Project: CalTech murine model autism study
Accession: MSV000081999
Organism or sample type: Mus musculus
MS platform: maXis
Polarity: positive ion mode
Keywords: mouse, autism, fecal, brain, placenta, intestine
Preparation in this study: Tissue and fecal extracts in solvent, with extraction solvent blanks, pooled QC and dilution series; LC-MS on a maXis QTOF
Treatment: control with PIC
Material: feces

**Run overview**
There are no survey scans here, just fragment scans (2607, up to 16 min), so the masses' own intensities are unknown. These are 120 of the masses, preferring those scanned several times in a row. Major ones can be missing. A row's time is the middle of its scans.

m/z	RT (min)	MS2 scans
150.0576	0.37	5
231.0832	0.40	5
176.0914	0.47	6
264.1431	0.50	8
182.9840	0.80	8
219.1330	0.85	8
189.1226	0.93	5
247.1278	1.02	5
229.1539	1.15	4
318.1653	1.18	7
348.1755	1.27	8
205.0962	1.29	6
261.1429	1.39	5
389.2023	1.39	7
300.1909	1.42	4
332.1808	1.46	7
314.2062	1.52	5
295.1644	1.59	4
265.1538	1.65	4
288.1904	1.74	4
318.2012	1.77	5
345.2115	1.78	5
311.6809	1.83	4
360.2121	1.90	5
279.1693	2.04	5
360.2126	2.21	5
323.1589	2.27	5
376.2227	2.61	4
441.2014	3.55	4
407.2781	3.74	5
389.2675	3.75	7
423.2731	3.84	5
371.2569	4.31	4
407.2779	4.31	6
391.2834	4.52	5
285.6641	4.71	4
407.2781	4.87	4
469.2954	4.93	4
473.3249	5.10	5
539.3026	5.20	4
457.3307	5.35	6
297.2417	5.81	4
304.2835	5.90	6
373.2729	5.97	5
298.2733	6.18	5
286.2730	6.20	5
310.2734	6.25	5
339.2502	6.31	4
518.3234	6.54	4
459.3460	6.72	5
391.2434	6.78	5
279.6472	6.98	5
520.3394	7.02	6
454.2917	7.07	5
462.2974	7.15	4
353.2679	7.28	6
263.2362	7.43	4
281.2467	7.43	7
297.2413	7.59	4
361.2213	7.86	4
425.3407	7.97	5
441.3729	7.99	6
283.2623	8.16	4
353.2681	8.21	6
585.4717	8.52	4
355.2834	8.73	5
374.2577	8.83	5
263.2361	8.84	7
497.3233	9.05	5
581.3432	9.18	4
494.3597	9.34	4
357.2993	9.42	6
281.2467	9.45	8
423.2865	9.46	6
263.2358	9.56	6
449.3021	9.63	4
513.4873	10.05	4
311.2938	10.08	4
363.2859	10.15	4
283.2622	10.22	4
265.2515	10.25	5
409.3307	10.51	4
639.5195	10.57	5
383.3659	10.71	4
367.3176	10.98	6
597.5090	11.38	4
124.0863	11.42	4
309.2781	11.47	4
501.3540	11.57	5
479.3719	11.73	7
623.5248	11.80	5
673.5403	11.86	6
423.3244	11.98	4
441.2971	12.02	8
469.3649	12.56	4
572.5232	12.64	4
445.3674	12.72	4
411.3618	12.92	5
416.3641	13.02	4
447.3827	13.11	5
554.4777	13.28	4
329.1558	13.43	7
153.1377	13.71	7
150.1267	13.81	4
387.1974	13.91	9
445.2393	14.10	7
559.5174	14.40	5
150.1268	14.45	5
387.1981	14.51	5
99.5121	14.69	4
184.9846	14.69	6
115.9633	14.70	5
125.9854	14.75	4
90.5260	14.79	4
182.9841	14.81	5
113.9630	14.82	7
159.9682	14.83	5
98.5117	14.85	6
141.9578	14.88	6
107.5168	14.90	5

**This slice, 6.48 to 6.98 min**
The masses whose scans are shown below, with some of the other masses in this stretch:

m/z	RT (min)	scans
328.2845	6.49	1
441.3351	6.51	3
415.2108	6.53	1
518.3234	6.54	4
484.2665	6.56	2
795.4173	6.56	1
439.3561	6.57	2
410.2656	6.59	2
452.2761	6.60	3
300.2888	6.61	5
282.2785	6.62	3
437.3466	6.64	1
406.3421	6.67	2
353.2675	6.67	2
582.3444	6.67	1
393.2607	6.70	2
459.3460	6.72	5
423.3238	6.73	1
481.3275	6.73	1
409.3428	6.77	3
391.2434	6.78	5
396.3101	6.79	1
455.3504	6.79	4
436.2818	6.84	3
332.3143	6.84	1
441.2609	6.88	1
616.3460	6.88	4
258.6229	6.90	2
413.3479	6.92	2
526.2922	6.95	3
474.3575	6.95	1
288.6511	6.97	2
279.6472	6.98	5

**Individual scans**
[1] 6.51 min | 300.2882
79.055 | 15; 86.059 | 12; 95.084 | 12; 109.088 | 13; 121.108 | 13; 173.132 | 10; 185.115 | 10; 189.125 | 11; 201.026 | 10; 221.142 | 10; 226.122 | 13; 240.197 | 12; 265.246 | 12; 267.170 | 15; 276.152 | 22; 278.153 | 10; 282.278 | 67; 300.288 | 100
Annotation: Ion formula C18H38NO2+; adduct and structure open.

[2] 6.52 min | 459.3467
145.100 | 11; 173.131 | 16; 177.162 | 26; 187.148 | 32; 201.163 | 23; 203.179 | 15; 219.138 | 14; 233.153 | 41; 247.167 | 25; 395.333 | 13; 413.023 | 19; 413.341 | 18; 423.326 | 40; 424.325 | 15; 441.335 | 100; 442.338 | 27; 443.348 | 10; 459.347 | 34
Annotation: Ion C29H47O4+, likely [M+H]+ of C29H46O4; structure open. Class: Prenol lipids.
Assigned peaks:
145.100 C11H13+
173.131 C13H17+
177.162 C13H21+
187.148 C14H19+
201.163 C15H21+
203.179 C15H23+
219.138 C14H19O2+
233.153 C15H21O2+
247.167 C16H23O2+
413.341 C28H45O2+
441.335 C29H45O3+
459.347 C29H47O4+ (precursor)

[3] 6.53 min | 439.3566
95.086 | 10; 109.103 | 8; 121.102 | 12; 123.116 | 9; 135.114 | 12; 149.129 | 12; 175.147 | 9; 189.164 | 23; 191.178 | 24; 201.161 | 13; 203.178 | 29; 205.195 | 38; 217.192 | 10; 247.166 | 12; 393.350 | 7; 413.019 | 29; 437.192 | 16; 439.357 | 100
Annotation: Ion formula C30H47O2+; adduct and structure open. This scan alone may not settle the call.

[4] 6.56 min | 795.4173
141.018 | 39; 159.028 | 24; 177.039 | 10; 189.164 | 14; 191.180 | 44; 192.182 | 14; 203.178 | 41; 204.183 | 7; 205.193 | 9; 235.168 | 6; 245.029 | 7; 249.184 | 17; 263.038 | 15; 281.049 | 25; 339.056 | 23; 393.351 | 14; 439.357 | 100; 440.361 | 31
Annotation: Best ion formula, uncertain: C41H63O15+.

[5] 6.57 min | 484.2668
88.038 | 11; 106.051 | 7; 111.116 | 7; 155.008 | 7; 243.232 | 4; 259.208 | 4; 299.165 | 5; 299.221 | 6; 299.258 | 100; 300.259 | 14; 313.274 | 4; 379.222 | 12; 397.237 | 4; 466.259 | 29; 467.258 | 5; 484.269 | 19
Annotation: Ion formula C21H43NO9P+; adduct and structure open. This scan alone may not settle the call.

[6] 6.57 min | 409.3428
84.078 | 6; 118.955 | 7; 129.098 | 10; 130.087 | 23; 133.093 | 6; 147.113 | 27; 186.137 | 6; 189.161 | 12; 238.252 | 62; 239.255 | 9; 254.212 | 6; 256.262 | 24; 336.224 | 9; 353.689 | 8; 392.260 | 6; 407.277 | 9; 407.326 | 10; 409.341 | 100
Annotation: Formula: undetermined. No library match.

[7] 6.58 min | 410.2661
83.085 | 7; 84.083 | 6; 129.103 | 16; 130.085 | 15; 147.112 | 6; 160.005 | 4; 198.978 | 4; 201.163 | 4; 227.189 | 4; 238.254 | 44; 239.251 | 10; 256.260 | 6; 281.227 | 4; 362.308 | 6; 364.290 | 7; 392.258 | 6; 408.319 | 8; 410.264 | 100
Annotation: Fragments with one fitting formula: 147.112 C6H15N2O2+, 83.085 C6H11+. Formula: undetermined. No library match.

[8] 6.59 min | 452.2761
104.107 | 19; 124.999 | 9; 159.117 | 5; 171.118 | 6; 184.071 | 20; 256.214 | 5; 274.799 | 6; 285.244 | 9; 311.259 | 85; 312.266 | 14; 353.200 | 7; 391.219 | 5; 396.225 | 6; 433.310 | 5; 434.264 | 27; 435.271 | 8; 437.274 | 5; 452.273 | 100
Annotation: Best ion formula, uncertain: C21H43NO7P+.

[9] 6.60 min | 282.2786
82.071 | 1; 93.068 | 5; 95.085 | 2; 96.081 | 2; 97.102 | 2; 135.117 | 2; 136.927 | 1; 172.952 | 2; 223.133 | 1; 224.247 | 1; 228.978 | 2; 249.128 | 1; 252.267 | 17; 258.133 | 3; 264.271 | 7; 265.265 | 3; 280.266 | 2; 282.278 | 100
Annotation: Ion formula C18H36NO+; adduct and structure open.
Assigned peaks:
95.085 C7H11+
135.117 C10H15+
252.267 C17H34N+
282.278 C18H36NO+ (precursor)

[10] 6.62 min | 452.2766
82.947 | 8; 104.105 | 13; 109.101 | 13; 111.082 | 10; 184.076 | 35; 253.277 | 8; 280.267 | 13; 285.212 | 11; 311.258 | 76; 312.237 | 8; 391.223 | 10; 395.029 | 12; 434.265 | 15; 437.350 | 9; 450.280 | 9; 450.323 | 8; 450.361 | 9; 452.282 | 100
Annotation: Formula only (level 4): ion C21H43NO7P+; adduct uncertain.
Assigned peaks:
109.101 C8H13+
311.258 C19H35O3+
391.223 C19H36O6P+
434.265 C21H41NO6P+

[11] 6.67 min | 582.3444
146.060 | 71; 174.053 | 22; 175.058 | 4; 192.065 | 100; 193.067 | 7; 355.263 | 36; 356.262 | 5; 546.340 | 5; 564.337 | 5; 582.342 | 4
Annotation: Ion C34H48NO7+, likely [M+H]+ of C34H47NO7; structure open. Class: Steroids and steroid derivatives.
Assigned peaks:
146.060 C9H8NO+
192.065 C10H10NO3+
355.263 C24H35O2+
582.342 C34H48NO7+ (precursor)
Candidates for C34H47NO7 [M+H]+, with the chance of each:
0.17 CC(CCC(=O)O)C1CCC2C3C(O)CC4CC(OC(=O)CC5C(=O)Nc6ccccc65)CCC4(C)C3CC(O)C12C (in silico)
0.83 none of these

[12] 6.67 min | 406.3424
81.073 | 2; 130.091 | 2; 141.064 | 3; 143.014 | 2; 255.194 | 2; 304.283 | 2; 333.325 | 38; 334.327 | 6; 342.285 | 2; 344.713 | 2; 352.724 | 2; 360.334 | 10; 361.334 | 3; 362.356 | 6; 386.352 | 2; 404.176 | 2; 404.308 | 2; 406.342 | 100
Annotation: Best ion formula, uncertain: C24H44N3O2+. This scan alone may not settle the call.
Assigned peaks:
333.325 C22H41N2+
360.334 C23H42N3+
406.342 C24H44N3O2+ (precursor)

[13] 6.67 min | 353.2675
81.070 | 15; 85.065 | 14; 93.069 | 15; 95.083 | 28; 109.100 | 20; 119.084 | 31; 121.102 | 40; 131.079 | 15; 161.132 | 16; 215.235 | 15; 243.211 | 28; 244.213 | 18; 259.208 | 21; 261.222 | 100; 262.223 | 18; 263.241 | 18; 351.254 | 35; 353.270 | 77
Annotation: Fragments with one fitting formula: 161.132 C12H17+, 119.084 C9H11+, 109.100 C8H13+, 93.069 C7H9+, 85.065 C5H9O+, 81.070 C6H9+. Formula: undetermined. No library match.

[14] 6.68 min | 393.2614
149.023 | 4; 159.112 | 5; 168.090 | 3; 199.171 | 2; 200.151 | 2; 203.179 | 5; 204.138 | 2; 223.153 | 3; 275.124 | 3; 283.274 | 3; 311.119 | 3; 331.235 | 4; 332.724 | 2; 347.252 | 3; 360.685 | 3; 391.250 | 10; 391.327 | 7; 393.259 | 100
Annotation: Formula: undetermined. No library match.

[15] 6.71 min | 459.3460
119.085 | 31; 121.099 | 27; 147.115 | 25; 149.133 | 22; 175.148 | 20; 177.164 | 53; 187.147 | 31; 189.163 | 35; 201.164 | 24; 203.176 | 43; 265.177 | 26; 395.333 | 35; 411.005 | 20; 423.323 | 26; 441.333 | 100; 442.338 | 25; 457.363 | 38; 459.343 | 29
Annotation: Ion formula C29H47O4+; adduct and structure open. This scan alone may not settle the call.

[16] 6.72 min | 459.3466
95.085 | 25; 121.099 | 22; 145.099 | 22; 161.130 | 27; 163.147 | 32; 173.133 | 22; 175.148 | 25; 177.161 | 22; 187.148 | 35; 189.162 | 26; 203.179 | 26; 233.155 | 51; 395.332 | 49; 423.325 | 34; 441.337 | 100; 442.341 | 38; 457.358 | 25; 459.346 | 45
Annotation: Ion formula C29H47O4+; adduct and structure open. This scan alone may not settle the call.

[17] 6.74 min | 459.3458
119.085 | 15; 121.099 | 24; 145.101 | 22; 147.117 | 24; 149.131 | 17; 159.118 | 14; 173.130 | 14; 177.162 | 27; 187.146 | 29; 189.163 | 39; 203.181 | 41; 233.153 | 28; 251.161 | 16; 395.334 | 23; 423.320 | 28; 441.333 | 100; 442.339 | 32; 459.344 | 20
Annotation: Ion formula C29H47O4+; adduct and structure open. This scan alone may not settle the call.

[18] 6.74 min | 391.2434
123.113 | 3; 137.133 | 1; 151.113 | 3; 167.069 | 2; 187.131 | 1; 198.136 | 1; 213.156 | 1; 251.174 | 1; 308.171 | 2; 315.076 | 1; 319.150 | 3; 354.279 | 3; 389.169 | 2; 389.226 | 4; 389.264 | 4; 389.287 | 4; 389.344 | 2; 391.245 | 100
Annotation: Best ion formula, uncertain: C21H36NaO5+. This ion alone may not settle the call.

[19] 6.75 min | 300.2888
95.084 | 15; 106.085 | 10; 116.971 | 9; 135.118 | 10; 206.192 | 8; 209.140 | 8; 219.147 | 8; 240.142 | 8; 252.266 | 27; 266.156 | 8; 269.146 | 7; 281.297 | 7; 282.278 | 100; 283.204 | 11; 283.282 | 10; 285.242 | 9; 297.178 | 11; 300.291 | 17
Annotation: Ion formula C18H38NO2+; adduct and structure open.
Assigned peaks:
95.084 C7H11+
106.085 C4H12NO2+
252.266 C17H34N+
282.278 C18H36NO+
300.291 C18H38NO2+ (precursor)

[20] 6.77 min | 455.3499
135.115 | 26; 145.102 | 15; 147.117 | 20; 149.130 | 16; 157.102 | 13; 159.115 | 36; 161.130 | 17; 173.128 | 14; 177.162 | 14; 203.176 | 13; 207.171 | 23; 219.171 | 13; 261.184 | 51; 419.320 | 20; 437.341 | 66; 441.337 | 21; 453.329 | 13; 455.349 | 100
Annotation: Ion formula C30H47O3+; adduct and structure open.

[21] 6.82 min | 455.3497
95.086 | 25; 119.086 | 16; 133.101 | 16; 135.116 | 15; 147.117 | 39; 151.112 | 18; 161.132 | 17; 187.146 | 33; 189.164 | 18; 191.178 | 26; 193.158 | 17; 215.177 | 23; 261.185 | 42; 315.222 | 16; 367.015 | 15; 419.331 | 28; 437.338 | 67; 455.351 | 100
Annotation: Ion formula C30H47O3+; adduct and structure open. Class: Prenol lipids.
Assigned peaks:
119.086 C9H11+
133.101 C10H13+
135.116 C10H15+
147.117 C11H15+
161.132 C12H17+
191.178 C14H23+
193.158 C13H21O+
261.185 C17H25O2+
419.331 C30H43O+
437.338 C30H45O2+
455.351 C30H47O3+ (precursor)

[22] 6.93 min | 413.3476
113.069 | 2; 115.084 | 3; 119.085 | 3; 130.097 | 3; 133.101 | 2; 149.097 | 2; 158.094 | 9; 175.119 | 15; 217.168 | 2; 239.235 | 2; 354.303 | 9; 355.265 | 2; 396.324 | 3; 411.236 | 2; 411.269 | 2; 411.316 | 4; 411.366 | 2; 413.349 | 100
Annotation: Ion C22H45N4O3+, likely [M+H]+ of C22H44N4O3; structure open.

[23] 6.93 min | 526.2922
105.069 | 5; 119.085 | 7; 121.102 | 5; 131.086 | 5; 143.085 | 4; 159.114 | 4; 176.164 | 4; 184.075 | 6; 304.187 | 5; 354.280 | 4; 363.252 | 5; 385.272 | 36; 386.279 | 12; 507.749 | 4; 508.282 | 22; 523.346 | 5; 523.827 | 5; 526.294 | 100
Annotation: The ion is best explained as C27H45NO7P+.
Assigned peaks:
105.069 C8H9+
119.085 C9H11+
143.085 C11H11+
176.164 C9H22NO2+
184.075 C12H10NO+
363.252 C22H35O4+
385.272 C25H37O3+
386.279 C21H41NO3P+
508.282 C27H43NO6P+
526.294 C27H45NO7P+ (precursor)

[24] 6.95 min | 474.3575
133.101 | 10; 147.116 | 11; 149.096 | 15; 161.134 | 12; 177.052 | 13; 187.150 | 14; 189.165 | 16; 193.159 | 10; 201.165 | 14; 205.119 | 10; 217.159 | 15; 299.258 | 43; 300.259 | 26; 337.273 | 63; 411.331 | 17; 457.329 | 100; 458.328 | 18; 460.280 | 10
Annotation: Ion formula C29H48NO4+; adduct and structure open.
Assigned peaks:
133.101 C10H13+
147.116 C11H15+
149.096 C10H13O+
299.258 C21H33N+•
337.273 C21H37O3+
457.329 C29H45O4+

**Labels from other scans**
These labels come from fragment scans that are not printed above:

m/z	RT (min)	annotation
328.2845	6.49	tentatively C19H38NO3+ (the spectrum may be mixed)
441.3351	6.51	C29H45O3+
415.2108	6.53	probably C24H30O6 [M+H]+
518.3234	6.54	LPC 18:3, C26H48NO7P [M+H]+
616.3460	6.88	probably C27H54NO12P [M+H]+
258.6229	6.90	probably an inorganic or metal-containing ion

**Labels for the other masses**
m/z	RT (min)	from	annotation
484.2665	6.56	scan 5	probably C21H43NO9P+
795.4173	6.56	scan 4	tentatively C41H63O15+
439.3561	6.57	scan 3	probably C30H47O2+
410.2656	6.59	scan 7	unknown
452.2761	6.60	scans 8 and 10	tentatively C21H43NO7P+
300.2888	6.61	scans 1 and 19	probably C18H38NO2+
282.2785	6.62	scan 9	C18H36NO+
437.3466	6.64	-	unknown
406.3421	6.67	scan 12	tentatively C24H44N3O2+
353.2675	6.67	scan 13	unknown
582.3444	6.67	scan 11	probably C34H47NO7 [M+H]+
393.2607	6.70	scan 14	unknown
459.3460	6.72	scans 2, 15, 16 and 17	probably C29H46O4 [M+H]+
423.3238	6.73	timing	probably [M+H-2H2O]+ of the molecule that gives 459.3460 (C29H46O4)
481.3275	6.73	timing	probably [M+Na]+ of the molecule that gives 459.3460 (C29H46O4)
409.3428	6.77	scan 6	unknown
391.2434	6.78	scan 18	tentatively C21H36NaO5+
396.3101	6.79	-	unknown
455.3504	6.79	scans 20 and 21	probably C30H47O3+
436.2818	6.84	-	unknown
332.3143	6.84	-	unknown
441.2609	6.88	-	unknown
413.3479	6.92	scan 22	probably C22H44N4O3 [M+H]+
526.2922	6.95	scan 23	C27H45NO7P+
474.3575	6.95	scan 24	C29H48NO4+
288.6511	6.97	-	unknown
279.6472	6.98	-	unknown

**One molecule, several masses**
- At 6.72 min, 3 masses probably come from one molecule, C29H46O4: 459.3460 [M+H]+, 481.3275 [M+Na]+ and 423.3238 [M+H-2H2O]+.